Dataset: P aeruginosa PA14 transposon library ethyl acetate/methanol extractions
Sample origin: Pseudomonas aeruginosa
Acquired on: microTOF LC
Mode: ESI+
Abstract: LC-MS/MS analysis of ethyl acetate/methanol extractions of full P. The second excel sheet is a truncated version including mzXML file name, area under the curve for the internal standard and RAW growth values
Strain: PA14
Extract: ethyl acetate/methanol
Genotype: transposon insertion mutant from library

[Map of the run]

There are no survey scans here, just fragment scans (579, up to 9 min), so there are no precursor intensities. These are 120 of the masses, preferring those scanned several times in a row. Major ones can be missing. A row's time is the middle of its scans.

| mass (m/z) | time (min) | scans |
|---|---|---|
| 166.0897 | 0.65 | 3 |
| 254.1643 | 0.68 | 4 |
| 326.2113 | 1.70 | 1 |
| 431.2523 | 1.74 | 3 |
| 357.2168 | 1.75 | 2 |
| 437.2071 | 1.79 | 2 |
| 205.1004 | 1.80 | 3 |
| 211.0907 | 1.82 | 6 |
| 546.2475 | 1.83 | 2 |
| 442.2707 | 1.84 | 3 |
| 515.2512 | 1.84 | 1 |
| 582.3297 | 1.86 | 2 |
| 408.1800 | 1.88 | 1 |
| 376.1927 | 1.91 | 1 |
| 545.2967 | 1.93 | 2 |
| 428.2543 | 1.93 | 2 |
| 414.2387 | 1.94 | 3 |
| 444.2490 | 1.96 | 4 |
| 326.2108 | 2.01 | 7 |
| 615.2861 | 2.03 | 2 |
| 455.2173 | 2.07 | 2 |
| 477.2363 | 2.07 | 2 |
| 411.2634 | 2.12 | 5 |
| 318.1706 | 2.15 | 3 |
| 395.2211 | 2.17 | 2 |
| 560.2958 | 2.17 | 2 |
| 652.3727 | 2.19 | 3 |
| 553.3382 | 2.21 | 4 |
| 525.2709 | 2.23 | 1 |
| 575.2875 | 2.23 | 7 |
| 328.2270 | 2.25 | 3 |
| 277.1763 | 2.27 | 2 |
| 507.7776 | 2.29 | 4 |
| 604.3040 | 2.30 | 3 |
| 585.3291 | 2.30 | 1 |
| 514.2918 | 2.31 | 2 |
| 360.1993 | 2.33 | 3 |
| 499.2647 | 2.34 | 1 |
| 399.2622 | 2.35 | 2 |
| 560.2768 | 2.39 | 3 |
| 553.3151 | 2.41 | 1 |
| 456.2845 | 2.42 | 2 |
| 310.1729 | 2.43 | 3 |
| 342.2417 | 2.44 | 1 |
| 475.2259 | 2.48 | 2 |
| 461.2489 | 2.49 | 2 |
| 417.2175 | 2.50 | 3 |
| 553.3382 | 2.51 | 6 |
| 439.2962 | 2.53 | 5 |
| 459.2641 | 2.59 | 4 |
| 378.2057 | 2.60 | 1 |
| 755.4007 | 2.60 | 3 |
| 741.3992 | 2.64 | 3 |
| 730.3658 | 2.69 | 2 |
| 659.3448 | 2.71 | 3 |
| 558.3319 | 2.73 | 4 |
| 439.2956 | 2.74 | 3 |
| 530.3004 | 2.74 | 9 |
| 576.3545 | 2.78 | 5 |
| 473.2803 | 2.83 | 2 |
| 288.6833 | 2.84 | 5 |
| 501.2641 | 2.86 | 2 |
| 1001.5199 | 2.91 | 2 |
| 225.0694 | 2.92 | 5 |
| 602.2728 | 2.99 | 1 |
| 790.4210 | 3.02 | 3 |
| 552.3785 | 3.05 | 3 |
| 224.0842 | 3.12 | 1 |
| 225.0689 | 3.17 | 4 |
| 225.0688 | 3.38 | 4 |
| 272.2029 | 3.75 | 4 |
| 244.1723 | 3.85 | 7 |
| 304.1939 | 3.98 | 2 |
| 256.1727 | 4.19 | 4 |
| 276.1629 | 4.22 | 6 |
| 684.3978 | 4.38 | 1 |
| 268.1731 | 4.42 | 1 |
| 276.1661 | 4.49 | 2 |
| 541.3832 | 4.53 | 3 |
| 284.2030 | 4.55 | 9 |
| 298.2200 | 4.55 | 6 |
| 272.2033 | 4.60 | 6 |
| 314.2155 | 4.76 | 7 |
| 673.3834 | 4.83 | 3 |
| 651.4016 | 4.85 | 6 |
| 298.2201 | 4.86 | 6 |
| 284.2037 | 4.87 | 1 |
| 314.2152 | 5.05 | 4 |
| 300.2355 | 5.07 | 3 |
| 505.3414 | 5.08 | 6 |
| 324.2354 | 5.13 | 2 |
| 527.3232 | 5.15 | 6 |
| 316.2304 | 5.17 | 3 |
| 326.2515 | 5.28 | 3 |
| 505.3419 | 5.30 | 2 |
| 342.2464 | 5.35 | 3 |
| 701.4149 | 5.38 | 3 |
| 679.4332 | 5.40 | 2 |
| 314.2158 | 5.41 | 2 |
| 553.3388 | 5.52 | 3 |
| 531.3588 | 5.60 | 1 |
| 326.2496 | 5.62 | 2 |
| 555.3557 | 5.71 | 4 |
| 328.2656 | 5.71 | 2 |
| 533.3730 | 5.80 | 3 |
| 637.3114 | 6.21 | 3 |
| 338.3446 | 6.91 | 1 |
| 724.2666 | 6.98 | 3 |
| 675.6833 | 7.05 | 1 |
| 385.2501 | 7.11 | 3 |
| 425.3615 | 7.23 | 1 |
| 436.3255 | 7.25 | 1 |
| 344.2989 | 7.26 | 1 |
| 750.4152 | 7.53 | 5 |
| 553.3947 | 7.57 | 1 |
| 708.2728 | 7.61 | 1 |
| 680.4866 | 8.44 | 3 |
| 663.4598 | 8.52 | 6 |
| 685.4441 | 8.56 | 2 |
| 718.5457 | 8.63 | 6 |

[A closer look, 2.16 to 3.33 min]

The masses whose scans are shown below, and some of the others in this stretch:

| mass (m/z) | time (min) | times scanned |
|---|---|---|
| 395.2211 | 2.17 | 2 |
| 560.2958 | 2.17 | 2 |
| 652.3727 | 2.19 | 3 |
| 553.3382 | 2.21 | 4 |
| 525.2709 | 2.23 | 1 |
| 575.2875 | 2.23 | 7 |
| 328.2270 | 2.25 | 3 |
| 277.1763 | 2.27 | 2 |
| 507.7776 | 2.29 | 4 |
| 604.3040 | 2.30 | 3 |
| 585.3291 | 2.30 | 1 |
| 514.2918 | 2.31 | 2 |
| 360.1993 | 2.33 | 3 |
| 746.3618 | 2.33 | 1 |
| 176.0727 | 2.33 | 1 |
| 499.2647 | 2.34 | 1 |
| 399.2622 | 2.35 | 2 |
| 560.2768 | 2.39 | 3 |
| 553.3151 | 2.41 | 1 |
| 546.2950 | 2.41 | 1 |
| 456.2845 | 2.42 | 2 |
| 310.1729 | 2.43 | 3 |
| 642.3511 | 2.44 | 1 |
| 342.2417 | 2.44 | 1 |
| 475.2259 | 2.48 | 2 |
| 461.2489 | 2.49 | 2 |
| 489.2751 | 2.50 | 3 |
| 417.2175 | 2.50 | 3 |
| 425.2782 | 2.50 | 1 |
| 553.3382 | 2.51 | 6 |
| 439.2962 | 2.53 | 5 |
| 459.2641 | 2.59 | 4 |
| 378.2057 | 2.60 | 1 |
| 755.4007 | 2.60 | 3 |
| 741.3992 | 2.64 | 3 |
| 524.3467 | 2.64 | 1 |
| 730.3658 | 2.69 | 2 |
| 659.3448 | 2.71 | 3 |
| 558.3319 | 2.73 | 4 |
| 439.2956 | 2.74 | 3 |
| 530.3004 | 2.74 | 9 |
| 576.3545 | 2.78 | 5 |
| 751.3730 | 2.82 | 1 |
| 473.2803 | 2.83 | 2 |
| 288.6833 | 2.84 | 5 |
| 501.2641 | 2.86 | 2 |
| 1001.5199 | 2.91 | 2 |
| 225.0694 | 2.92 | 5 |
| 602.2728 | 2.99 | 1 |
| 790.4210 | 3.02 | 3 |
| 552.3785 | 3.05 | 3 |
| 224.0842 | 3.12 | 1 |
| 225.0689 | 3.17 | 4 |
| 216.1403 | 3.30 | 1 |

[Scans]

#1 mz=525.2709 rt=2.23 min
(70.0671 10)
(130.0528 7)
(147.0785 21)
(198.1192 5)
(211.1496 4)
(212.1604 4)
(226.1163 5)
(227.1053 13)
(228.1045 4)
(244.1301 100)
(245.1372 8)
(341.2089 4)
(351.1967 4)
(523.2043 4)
C23H37N6O8+; most likely C23H36N6O8 as [M+H]+. No structure assigned. Confidence 0.84.
Chance of each structure for C23H36N6O8 [M+H]+: CC(C)CC(NC(=O)CNC(=O)C1CCC(=O)N1)C(=O)N1CCCC1C(=O)NC(CCC(N)=O)C(=O)O (in silico): 0.06; CCC(C)C(NC(=O)CNC(=O)C1CCC(=O)N1)C(=O)N1CCCC1C(=O)NC(CCC(N)=O)C(=O)O (in silico): 0.04; other: 0.90
Peak formulas, by exact mass: m/z 244.1301 C10H18N3O4+

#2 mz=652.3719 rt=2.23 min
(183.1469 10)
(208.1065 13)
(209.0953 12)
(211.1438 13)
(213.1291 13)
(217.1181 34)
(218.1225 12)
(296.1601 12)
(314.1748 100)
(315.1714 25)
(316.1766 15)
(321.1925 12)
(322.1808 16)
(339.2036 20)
C30H50N7O9+; most likely C30H49N7O9 as [M+H]+. No structure assigned. Confidence 0.85. Class: Polypeptides.
Chance of each structure for C30H49N7O9 [M+H]+: CC(C)CC(NC(=O)C1CCCN1C(=O)C(N)CCC(N)=O)C(=O)N1CCCC1C(=O)N1CCCC1C(=O)NC(C(=O)O)C(C)O (in silico): 0.13; other: 0.87
Peak formulas, by exact mass: m/z 211.1438 C11H19N2O2+; m/z 209.0953 C15H13O+

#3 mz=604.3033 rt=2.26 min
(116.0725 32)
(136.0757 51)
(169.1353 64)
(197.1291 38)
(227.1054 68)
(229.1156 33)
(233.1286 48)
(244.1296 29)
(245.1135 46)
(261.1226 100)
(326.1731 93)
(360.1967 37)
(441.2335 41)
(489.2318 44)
C29H42N5O9+; most likely C29H41N5O9 as [M+H]+. No structure assigned. A better scan would help confirm this. Confidence 0.88.
Chance of each structure for C29H41N5O9 [M+H]+: beta-casochemotide-1, CC(C)C(NC(=O)C1CCCN1C(=O)C(N)Cc1ccc(O)cc1)C(=O)NC(CCC(=O)O)C(=O)N1CCCC1C(=O)O: 0.37; other: 0.63
Peak formulas, by exact mass: m/z 489.2318 C24H33N4O7+; m/z 261.1226 C14H17N2O3+; m/z 245.1135 C10H17N2O5+; m/z 244.1296 C10H18N3O4+; m/z 233.1286 C13H17N2O2+; m/z 227.1054 C15H15O2+; m/z 197.1291 C10H17N2O2+; m/z 169.1353 C9H17N2O+; m/z 136.0757 C8H10NO+; m/z 116.0725 C5H10NO2+

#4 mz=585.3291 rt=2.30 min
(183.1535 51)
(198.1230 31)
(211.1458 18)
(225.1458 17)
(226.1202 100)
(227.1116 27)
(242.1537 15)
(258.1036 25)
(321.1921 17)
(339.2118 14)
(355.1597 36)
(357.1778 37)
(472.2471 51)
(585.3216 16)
Tentative composition C26H45N6O9+. A better scan would help confirm this. Confidence 0.67.
Chance of each structure for C26H44N6O9 [M+H]+: CC(C)CC(N)C(=O)N1CCCC1C(=O)NC(CCC(N)=O)C(=O)NC(CCC(=O)O)C(=O)NC(C(=O)O)C(C)C (in silico): 0.07; CC(C)CC(NC(=O)C(CCC(N)=O)NC(=O)C1CCCN1C(=O)C(N)C(C)C)C(=O)NC(CCC(=O)O)C(=O)O: 0.03; other: 0.90
Peak formulas, by exact mass: m/z 585.3216 precursor; m/z 472.2471 C25H34N3O6+; m/z 357.1778 C15H25N4O6+; m/z 242.1537 C16H20NO+; m/z 198.1230 C9H16N3O2+

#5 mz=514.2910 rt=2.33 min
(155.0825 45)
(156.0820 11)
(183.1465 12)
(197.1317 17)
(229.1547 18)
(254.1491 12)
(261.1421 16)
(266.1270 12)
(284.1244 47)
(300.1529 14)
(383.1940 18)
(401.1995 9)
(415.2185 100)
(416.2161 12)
C23H40N5O8+; most likely C23H39N5O8 as [M+H]+. No structure assigned. A better scan would help confirm this. Confidence 0.76.
Peak formulas, by exact mass: m/z 415.2185 C18H31N4O7+ (C5H9NO lost); m/z 401.1995 C17H29N4O7+; m/z 284.1244 C12H18N3O5+; m/z 261.1421 C11H21N2O5+; m/z 254.1491 C12H20N3O3+; m/z 229.1547 C11H21N2O3+; m/z 197.1317 C15H17+; m/z 156.0820 C11H10N+; m/z 155.0825 C7H11N2O2+

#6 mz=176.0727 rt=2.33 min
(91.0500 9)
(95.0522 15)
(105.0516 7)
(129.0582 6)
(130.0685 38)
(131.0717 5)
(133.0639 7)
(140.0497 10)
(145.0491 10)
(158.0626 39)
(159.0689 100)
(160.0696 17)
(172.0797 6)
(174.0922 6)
Tentative composition C10H10NO2+. A better scan would help confirm this.

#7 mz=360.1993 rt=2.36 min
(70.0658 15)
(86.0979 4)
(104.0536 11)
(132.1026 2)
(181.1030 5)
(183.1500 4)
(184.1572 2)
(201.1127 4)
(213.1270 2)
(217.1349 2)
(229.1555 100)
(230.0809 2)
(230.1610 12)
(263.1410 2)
Tentative composition C16H30N3O4S+. A better scan would help confirm this. Confidence 0.55.
Chance of each structure for C16H29N3O4S [M+H]+: Met-Pro-Ile, CCC(C)C(NC(=O)C1CCCN1C(=O)C(N)CCSC)C(=O)O: 0.17; Met-Pro-Leu, CSCCC(N)C(=O)N1CCCC1C(=O)NC(CC(C)C)C(=O)O: 0.05; other: 0.78
Peak formulas, by exact mass: m/z 229.1555 C11H21N2O3+; m/z 201.1127 C10H17O4+; m/z 183.1500 C10H19N2O+; m/z 104.0536 C4H10NS+; m/z 86.0979 C5H12N+; m/z 70.0658 C4H8N+

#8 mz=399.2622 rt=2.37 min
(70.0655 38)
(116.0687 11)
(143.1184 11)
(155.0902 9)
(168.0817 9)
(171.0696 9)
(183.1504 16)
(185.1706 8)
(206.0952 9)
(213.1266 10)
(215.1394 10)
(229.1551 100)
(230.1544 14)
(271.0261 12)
Tentative composition C19H35N4O5+. Confidence 0.58.
Chance of each structure for C19H34N4O5 [M+H]+: CCC(C)C(NC(=O)C1CCCN1C(=O)C(NC(=O)C(C)N)C(C)C)C(=O)O: 0.15; other: 0.85
Peak formulas, by exact mass: m/z 229.1551 C11H21N2O3+; m/z 215.1394 C10H19N2O3+; m/z 213.1266 C15H17O+; m/z 206.0952 C15H12N+; m/z 183.1504 C10H19N2O+; m/z 168.0817 C12H10N+; m/z 143.1184 C7H15N2O+; m/z 70.0655 C4H8N+

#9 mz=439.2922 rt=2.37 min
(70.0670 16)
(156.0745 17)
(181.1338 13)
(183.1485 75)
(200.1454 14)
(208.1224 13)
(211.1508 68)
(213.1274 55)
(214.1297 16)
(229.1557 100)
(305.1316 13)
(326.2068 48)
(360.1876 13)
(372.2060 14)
Tentative composition C22H39N4O5+. Confidence 0.56.
Peak formulas, by exact mass: m/z 326.2068 C16H28N3O4+; m/z 229.1557 C11H21N2O3+; m/z 213.1274 C15H17O+; m/z 200.1454 C14H18N+; m/z 183.1485 C10H19N2O+; m/z 181.1338 C10H17N2O+; m/z 70.0670 C4H8N+

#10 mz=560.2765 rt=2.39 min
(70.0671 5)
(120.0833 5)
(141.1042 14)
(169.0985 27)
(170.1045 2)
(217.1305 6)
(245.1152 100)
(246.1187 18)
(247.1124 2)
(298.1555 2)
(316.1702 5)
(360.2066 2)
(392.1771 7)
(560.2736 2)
Likely CC(N)C(=O)N1CCCC1C(=O)NC(Cc1ccccc1)C(=O)N1CCCC1C(=O)NC(CCC(=O)O)C(=O)O or a close isomer (C27H37N5O8, [M+H]+). Confidence 0.78. Class: Polypeptides.
Peak formulas, by exact mass: m/z 560.2736 precursor; m/z 217.1305 C8H17N4O3+; m/z 169.0985 C8H13N2O2+

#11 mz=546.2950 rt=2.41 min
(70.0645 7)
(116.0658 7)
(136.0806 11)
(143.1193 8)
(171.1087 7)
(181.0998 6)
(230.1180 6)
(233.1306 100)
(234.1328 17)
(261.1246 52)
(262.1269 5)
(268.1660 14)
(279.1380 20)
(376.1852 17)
Tentatively CC(N)C(=O)NC(C(=O)N1CCCC1C(=O)NC(Cc1ccc(O)cc1)C(=O)N1CCCC1C(=O)O)C(C)C or a related isomer (C27H39N5O7, [M+H]+). Confidence 0.60. Class: Polypeptides.
Peak formulas, by exact mass: m/z 279.1380 C19H19O2+; m/z 268.1660 C13H22N3O3+; m/z 230.1180 C14H16NO2+; m/z 181.0998 C14H13+; m/z 143.1193 C7H15N2O+; m/z 70.0645 C4H8N+

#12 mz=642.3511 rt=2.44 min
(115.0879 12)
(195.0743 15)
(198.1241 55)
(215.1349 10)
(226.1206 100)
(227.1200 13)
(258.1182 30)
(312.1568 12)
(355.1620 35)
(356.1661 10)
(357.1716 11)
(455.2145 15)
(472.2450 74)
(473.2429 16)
Tentative composition C28H48N7O10+. A better scan would help confirm this. Confidence 0.74.
Peak formulas, by exact mass: m/z 227.1200 C14H15N2O+; m/z 198.1241 C9H16N3O2+; m/z 115.0879 C5H11N2O+

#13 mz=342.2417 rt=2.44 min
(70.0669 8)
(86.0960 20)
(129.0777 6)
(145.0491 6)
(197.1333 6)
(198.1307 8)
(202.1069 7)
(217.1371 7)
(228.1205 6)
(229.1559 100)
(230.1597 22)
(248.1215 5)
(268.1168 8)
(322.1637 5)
Tentatively diprotin A, CCC(C)C(N)C(=O)N1CCCC1C(=O)NC(C(=O)O)C(C)CC or a related isomer (C17H31N3O4, [M+H]+). A better scan would help confirm this. Confidence 0.52.
Chance of each structure for C17H31N3O4 [M+H]+: diprotin A, CCC(C)C(N)C(=O)N1CCCC1C(=O)NC(C(=O)O)C(C)CC: 0.26; Ile-Pro-Leu, CCC(C)C(N)C(=O)N1CCCC1C(=O)NC(CC(C)C)C(=O)O: 0.03; Leu-Pro-Ile, CCC(C)C(NC(=O)C1CCCN1C(=O)C(N)CC(C)C)C(=O)O: 0.03; other: 0.68
Peak formulas, by exact mass: m/z 228.1205 C11H18NO4+; m/z 202.1069 C9H16NO4+; m/z 197.1333 C15H17+; m/z 145.0491 C6H9O4+; m/z 86.0960 C5H12N+; m/z 70.0669 C4H8N+

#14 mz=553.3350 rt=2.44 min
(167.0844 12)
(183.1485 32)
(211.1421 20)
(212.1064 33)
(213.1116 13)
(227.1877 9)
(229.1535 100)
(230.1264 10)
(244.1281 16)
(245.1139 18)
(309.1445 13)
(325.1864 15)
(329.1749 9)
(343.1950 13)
C26H45N6O7+; most likely C26H44N6O7 as [M+H]+. No structure assigned. A better scan would help confirm this. Confidence 0.87.
Chance of each structure for C26H44N6O7 [M+H]+: CC(C)CC(N)C(=O)N1CCCC1C(=O)NC(C(=O)N1CCCC1C(=O)NC(CCC(N)=O)C(=O)O)C(C)C: 0.39; CCC(C)C(N)C(=O)N1CCCC1C(=O)NC(C(=O)N1CCCC1C(=O)NC(CCC(N)=O)C(=O)O)C(C)C (in silico): 0.05; other: 0.56
Peak formulas, by exact mass: m/z 309.1445 C15H21N2O5+; m/z 244.1281 C10H18N3O4+; m/z 229.1535 C11H21N2O3+; m/z 227.1877 C11H23N4O+; m/z 212.1064 C14H14NO+; m/z 183.1485 C10H19N2O+; m/z 167.0844 C13H11+

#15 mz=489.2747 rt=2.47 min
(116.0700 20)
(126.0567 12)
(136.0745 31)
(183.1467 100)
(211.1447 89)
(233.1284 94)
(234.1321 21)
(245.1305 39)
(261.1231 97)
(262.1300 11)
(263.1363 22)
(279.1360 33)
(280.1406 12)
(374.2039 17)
C25H37N4O6+; most likely C25H36N4O6 as [M+H]+. No structure assigned. A better scan would help confirm this. Confidence 0.73.
Chance of each structure for C25H36N4O6 [M+H]+: CC(C)CC(N)C(=O)N1CCCC1C(=O)NC(Cc1ccc(O)cc1)C(=O)N1CCCC1C(=O)O: 0.24; CCC(C)C(N)C(=O)N1CCCC1C(=O)NC(Cc1ccc(O)cc1)C(=O)N1CCCC1C(=O)O (in silico): 0.04; other: 0.72
Peak formulas, by exact mass: m/z 374.2039 C20H28N3O4+; m/z 262.1300 C11H20NO6+; m/z 261.1231 C14H17N2O3+; m/z 233.1284 C13H17N2O2+; m/z 211.1447 C11H19N2O2+; m/z 136.0745 C8H10NO+; m/z 126.0567 C6H8NO2+; m/z 116.0700 C5H10NO2+

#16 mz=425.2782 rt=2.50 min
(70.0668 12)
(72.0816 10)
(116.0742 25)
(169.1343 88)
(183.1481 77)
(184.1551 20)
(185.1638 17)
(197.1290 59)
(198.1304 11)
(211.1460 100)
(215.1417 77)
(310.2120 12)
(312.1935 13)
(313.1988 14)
C21H37N4O5+; most likely C21H36N4O5 as [M+H]+. No structure assigned. A better scan would help confirm this. Confidence 0.90.
Chance of each structure for C21H36N4O5 [M+H]+: CC(C)CC(N)C(=O)N1CCCC1C(=O)NC(C(=O)N1CCCC1C(=O)O)C(C)C (in silico): 0.12; CCC(C)C(N)C(=O)N1CCCC1C(=O)NC(C(=O)N1CCCC1C(=O)O)C(C)C (in silico): 0.04; other: 0.84
Peak formulas, by exact mass: m/z 310.2120 C16H28N3O3+; m/z 215.1417 C15H19O+; m/z 197.1290 C10H17N2O2+; m/z 185.1638 C10H21N2O+; m/z 183.1481 C10H19N2O+; m/z 169.1343 C9H17N2O+; m/z 72.0816 C4H10N+; m/z 70.0668 C4H8N+

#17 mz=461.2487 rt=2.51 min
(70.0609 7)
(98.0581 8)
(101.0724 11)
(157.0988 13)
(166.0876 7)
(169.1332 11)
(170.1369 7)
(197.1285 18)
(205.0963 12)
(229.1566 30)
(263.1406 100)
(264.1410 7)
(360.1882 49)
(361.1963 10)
Tentative composition C20H37N4O6S+. A better scan would help confirm this. Confidence 0.62.
Chance of each structure for C20H36N4O6S [M+H]+: CCC(C)C(NC(=O)C1CCCN1C(=O)C(CCSC)NC(=O)C(N)C(C)O)C(=O)O (in silico): 0.07; CSCCC(NC(=O)C(N)C(C)O)C(=O)N1CCCC1C(=O)NC(CC(C)C)C(=O)O (in silico): 0.03; other: 0.90
Peak formulas, by exact mass: m/z 360.1882 C19H26N3O4+; m/z 205.0963 C11H13N2O2+; m/z 197.1285 C10H17N2O2+; m/z 169.1332 C9H17N2O+; m/z 157.0988 C7H13N2O2+; m/z 101.0724 C4H9N2O+

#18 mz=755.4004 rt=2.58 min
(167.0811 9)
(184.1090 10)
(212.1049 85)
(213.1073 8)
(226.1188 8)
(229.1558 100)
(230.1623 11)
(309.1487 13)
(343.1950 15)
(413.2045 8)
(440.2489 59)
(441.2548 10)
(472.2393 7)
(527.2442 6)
C33H55N8O12+; most likely C33H54N8O12 as [M+H]+. No structure assigned. Confidence 0.88.
Peak formulas, by exact mass: m/z 230.1623 C9H20N5O2+; m/z 229.1558 C11H21N2O3+; m/z 226.1188 C10H16N3O3+; m/z 184.1090 C8H14N3O2+; m/z 167.0811 C8H11N2O2+

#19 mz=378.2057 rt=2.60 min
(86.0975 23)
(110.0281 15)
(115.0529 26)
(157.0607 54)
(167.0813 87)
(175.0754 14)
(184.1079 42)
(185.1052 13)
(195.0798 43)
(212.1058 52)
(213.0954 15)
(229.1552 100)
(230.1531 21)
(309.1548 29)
Tentative composition C19H28N3O5+. A better scan would help confirm this. Confidence 0.75.
Peak formulas, by exact mass: m/z 230.1531 C15H20NO+; m/z 229.1552 C11H21N2O3+; m/z 212.1058 C14H14NO+; m/z 195.0798 C14H11O+; m/z 184.1079 C8H14N3O2+; m/z 175.0754 C11H11O2+; m/z 167.0813 C8H11N2O2+; m/z 157.0607 C6H9N2O3+; m/z 115.0529 C9H7+; m/z 86.0975 C5H12N+

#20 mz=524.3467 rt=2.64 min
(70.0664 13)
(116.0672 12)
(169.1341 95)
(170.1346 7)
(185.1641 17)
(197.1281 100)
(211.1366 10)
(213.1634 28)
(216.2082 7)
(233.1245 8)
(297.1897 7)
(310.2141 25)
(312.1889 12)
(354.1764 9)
Tentatively CC(C)CC(NC(=O)C(N)C(C)C)C(=O)N1CCCC1C(=O)NC(C(=O)N1CCCC1C(=O)O)C(C)C or a related isomer (C26H45N5O6, [M+H]+). A better scan would help confirm this. Confidence 0.54.
Peak formulas, by exact mass: m/z 354.1764 C15H24N5O5+; m/z 310.2141 C16H28N3O3+; m/z 233.1245 C8H17N4O4+; m/z 216.2082 C11H26N3O+; m/z 213.1634 C16H21+; m/z 197.1281 C10H17N2O2+; m/z 185.1641 C10H21N2O+; m/z 169.1341 C9H17N2O+; m/z 70.0664 C4H8N+

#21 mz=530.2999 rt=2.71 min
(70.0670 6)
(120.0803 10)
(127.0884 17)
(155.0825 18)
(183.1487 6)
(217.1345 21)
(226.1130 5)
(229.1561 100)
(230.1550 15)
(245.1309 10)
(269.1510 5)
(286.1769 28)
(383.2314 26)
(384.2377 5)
Tentatively CCC(C)C(NC(=O)C1CCCN1C(=O)CNC(=O)C1CCCN1C(=O)C(N)Cc1ccccc1)C(=O)O or a related isomer (C27H39N5O6, [M+H]+). Confidence 0.52. Class: Polypeptides.
Chance of each structure for C27H39N5O6 [M+H]+: CCC(C)C(NC(=O)C1CCCN1C(=O)CNC(=O)C1CCCN1C(=O)C(N)Cc1ccccc1)C(=O)O: 0.36; CC(C)CC(NC(=O)C1CCCN1C(=O)CNC(=O)C1CCCN1C(=O)C(N)Cc1ccccc1)C(=O)O (in silico): 0.08; CCC(C)C(NC(=O)C1CCCN1C(=O)C(Cc1ccccc1)NC(=O)C1CCCN1C(=O)CN)C(=O)O: 0.04; other: 0.52
Peak formulas, by exact mass: m/z 230.1550 C15H20NO+; m/z 226.1130 C5H16N5O5+; m/z 217.1345 C13H17N2O+; m/z 183.1487 C10H19N2O+; m/z 155.0825 C7H11N2O2+; m/z 127.0884 C6H11N2O+; m/z 120.0803 C8H10N+; m/z 70.0670 C4H8N+

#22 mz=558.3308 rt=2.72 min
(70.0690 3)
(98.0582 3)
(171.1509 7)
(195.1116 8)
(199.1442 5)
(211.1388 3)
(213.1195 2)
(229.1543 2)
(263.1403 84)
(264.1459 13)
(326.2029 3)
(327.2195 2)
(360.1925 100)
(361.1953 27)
Likely CC(C)C(N)C(=O)NC(C(=O)N1CCCC1C(=O)N1CCCC1C(=O)NC(Cc1ccccc1)C(=O)O)C(C)C or a close isomer (C29H43N5O6, [M+H]+). Confidence 0.77. Class: Polypeptides.
Peak formulas, by exact mass: m/z 360.1925 C19H26N3O4+; m/z 199.1442 C10H19N2O2+; m/z 195.1116 C10H15N2O2+; m/z 171.1509 C9H19N2O+

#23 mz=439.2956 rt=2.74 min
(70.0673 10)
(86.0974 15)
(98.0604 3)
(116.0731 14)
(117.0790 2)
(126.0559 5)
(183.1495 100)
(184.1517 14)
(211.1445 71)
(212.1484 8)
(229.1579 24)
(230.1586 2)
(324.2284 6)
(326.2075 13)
C22H39N4O5+; most likely C22H38N4O5 as [M+H]+. No structure assigned. A better scan would help confirm this. Confidence 0.77.
Chance of each structure for C22H38N4O5 [M+H]+: CCC(C)C(N)C(=O)N1CCCC1C(=O)NC(CC(C)C)C(=O)N1CCCC1C(=O)O (in silico): 0.05; CC(C)CC(N)C(=O)N1CCCC1C(=O)NC(CC(C)C)C(=O)N1CCCC1C(=O)O (in silico): 0.04; CCC(C)C(NC(=O)C1CCCN1C(=O)C(N)CC(C)C)C(=O)N1CCCC1C(=O)O (in silico): 0.03; other: 0.88
Peak formulas, by exact mass: m/z 324.2284 C17H30N3O3+; m/z 229.1579 C16H21O+; m/z 211.1445 C11H19N2O2+; m/z 183.1495 C10H19N2O+; m/z 126.0559 C6H8NO2+; m/z 86.0974 C5H12N+

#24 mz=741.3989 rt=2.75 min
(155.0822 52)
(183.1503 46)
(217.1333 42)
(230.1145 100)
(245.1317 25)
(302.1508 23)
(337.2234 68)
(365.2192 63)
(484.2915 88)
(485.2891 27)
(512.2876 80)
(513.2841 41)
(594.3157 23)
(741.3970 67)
Tentatively CCC(C)C(NC(=O)C1CCCN1C(=O)CNC(=O)C1CCCN1C(=O)C(N)Cc1ccccc1)C(=O)N1CCCC1C(=O)NC(CC(N)=O)C(=O)O or a related isomer (C36H52N8O9, [M+H]+). Confidence 0.62.
Peak formulas, by exact mass: m/z 741.3970 precursor; m/z 217.1333 C13H17N2O+; m/z 183.1503 C10H19N2O+; m/z 155.0822 C7H11N2O2+

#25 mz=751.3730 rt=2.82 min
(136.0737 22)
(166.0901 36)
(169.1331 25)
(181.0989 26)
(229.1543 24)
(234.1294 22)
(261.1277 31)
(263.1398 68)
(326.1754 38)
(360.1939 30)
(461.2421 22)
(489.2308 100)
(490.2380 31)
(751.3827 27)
Tentatively CC(C)C(NC(=O)C1CCCN1C(=O)C(N)Cc1ccc(O)cc1)C(=O)NC(CCC(=O)O)C(=O)N1CCCC1C(=O)NC(Cc1ccccc1)C(=O)O or a related isomer (C38H50N6O10, [M+H]+). A better scan would help confirm this. Confidence 0.54.
Peak formulas, by exact mass: m/z 326.1754 C20H24NO3+; m/z 234.1294 C17H16N+; m/z 229.1543 C11H21N2O3+; m/z 181.0989 C9H13N2O2+; m/z 169.1331 C9H17N2O+

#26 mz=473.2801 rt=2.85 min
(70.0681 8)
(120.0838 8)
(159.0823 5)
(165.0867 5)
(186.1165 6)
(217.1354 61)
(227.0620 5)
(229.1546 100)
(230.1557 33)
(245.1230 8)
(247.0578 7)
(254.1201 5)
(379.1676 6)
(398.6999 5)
C25H37N4O5+; most likely C25H36N4O5 as [M+H]+. No structure assigned. A better scan would help confirm this. Confidence 0.87.
Chance of each structure for C25H36N4O5 [M+H]+: CCC(C)C(NC(=O)C1CCCN1C(=O)C(Cc1ccccc1)NC(=O)C1CCCN1)C(=O)O (in silico): 0.15; CC(C)CC(NC(=O)C1CCCN1C(=O)C(Cc1ccccc1)NC(=O)C1CCCN1)C(=O)O (in silico): 0.03; other: 0.82
Peak formulas, by exact mass: m/z 254.1201 C16H16NO2+; m/z 247.0578 C13H11O5+; m/z 245.1230 C9H17N4O4+; m/z 229.1546 C11H21N2O3+; m/z 217.1354 C13H17N2O+; m/z 165.0867 C5H13N2O4+; m/z 159.0823 C11H11O+

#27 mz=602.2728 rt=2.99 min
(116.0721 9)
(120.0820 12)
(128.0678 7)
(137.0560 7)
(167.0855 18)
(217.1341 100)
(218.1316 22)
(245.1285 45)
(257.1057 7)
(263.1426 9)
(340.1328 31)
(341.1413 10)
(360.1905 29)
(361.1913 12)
C29H40N5O7S+; most likely C29H39N5O7S as [M+H]+. No structure assigned. A better scan would help confirm this. Confidence 0.70.
Chance of each structure for C29H39N5O7S [M+H]+: CSCCC(NC(=O)C1CCC(=O)N1)C(=O)N1CCCC1C(=O)NC(Cc1ccccc1)C(=O)N1CCCC1C(=O)O (in silico): 0.14; other: 0.86
Peak formulas, by exact mass: m/z 245.1285 C14H17N2O2+; m/z 218.1316 C9H20N3OS+; m/z 217.1341 C13H17N2O+; m/z 137.0560 C3H9N2O4+; m/z 120.0820 C8H10N+; m/z 116.0721 C5H10NO2+

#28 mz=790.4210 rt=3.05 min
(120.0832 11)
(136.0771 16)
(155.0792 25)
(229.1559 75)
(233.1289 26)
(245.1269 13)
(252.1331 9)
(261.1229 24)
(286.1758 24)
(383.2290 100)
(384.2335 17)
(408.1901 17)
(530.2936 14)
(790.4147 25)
Likely CCC(C)C(NC(=O)C1CCCN1C(=O)CNC(=O)C1CCCN1C(=O)C(Cc1ccccc1)NC(=O)C1CCCN1C(=O)C(N)Cc1ccc(O)cc1)C(=O)O or a close isomer (C41H55N7O9, [M+H]+). Confidence 0.72.
Peak formulas, by exact mass: m/z 790.4147 precursor; m/z 261.1229 C14H17N2O3+; m/z 233.1289 C13H17N2O2+; m/z 136.0771 C8H10NO+

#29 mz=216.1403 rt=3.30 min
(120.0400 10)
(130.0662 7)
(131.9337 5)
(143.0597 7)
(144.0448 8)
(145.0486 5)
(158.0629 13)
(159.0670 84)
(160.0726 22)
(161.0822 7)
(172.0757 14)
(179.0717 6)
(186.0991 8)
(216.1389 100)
Tentatively 4-pentyl-1H-quinolin-2-one, CCCCCc1cc(=O)[nH]c2ccccc12 or a related isomer (C14H17NO, [M+H]+). Confidence 0.52. Class: Quinolines and derivatives. A better scan would help confirm this.
Peak formulas, by exact mass: m/z 216.1389 precursor; m/z 172.0757 C11H10NO+ (C3H8 lost); m/z 144.0448 C9H6NO+ (C5H12 lost); m/z 130.0662 C9H8N+ (C5H10O lost)

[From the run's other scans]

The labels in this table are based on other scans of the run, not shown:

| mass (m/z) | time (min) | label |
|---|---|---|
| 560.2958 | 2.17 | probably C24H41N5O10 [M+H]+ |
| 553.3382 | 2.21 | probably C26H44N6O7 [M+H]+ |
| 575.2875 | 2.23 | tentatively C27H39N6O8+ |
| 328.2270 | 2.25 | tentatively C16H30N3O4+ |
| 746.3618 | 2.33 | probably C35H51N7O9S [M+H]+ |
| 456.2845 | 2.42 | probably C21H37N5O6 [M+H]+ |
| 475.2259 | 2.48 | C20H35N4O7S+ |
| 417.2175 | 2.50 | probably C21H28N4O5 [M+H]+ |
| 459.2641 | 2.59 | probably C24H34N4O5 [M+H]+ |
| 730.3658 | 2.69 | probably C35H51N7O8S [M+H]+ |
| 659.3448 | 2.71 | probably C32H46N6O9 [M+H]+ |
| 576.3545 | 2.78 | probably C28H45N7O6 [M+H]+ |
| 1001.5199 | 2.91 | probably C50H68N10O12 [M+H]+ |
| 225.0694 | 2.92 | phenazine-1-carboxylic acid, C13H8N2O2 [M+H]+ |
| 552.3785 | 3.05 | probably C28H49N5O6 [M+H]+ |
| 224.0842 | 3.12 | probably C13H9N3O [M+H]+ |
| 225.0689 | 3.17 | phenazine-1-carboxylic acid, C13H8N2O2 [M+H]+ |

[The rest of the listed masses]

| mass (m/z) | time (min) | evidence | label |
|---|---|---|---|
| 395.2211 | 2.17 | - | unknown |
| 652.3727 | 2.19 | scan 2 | probably C30H49N7O9 [M+H]+ |
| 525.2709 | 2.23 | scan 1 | probably C23H36N6O8 [M+H]+ |
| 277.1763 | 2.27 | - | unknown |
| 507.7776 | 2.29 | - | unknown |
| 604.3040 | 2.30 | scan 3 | probably C29H41N5O9 [M+H]+ |
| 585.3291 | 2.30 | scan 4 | tentatively C26H45N6O9+ |
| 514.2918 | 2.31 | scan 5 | probably C23H39N5O8 [M+H]+ |
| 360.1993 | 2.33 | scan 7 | tentatively C16H30N3O4S+ |
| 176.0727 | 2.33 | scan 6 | tentatively C10H10NO2+ |
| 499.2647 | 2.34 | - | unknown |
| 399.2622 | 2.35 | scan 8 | tentatively C19H35N4O5+ |
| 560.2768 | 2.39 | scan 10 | likely CC(N)C(=O)N1CCCC1C(=O)NC(Cc1ccccc1)C(=O)N1CCCC1C(=O)NC(CCC(=O)O)C(=O)O or an isomer, C27H37N5O8 [M+H]+ |
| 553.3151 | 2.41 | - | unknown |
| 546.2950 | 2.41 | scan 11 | tentatively CC(N)C(=O)NC(C(=O)N1CCCC1C(=O)NC(Cc1ccc(O)cc1)C(=O)N1CCCC1C(=O)O)C(C)C or an isomer, C27H39N5O7 [M+H]+ |
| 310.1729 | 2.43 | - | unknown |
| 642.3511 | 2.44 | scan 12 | tentatively C28H48N7O10+ |
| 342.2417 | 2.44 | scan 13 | tentatively diprotin A or an isomer, C17H31N3O4 [M+H]+ |
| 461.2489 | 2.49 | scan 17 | tentatively C20H37N4O6S+ |
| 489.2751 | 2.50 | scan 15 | probably C25H36N4O6 [M+H]+ |
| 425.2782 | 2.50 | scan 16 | probably C21H36N4O5 [M+H]+ |
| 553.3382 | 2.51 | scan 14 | probably C26H44N6O7 [M+H]+ |
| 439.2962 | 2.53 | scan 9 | tentatively C22H39N4O5+ |
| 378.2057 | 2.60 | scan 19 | tentatively C19H28N3O5+ |
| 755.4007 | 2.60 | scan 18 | probably C33H54N8O12 [M+H]+ |
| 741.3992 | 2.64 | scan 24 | tentatively CCC(C)C(NC(=O)C1CCCN1C(=O)CNC(=O)C1CCCN1C(=O)C(N)Cc1ccccc1)C(=O)N1CCCC1C(=O)NC(CC(N)=O)C(=O)O or an isomer, C36H52N8O9 [M+H]+ |
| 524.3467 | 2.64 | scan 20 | tentatively CC(C)CC(NC(=O)C(N)C(C)C)C(=O)N1CCCC1C(=O)NC(C(=O)N1CCCC1C(=O)O)C(C)C or an isomer, C26H45N5O6 [M+H]+ |
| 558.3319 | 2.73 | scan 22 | likely CC(C)C(N)C(=O)NC(C(=O)N1CCCC1C(=O)N1CCCC1C(=O)NC(Cc1ccccc1)C(=O)O)C(C)C or an isomer, C29H43N5O6 [M+H]+ |
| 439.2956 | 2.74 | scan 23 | probably C22H38N4O5 [M+H]+ |
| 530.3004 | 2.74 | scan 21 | tentatively CCC(C)C(NC(=O)C1CCCN1C(=O)CNC(=O)C1CCCN1C(=O)C(N)Cc1ccccc1)C(=O)O or an isomer, C27H39N5O6 [M+H]+ |
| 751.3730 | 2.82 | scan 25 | tentatively CC(C)C(NC(=O)C1CCCN1C(=O)C(N)Cc1ccc(O)cc1)C(=O)NC(CCC(=O)O)C(=O)N1CCCC1C(=O)NC(Cc1ccccc1)C(=O)O or an isomer, C38H50N6O10 [M+H]+ |
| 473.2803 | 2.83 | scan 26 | probably C25H36N4O5 [M+H]+ |
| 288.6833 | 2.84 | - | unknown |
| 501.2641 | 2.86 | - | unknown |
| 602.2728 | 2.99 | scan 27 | probably C29H39N5O7S [M+H]+ |
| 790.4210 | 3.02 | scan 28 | likely CCC(C)C(NC(=O)C1CCCN1C(=O)CNC(=O)C1CCCN1C(=O)C(Cc1ccccc1)NC(=O)C1CCCN1C(=O)C(N)Cc1ccc(O)cc1)C(=O)O or an isomer, C41H55N7O9 [M+H]+ |
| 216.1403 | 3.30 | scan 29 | tentatively 4-pentyl-1H-quinolin-2-one or an isomer, C14H17NO [M+H]+ |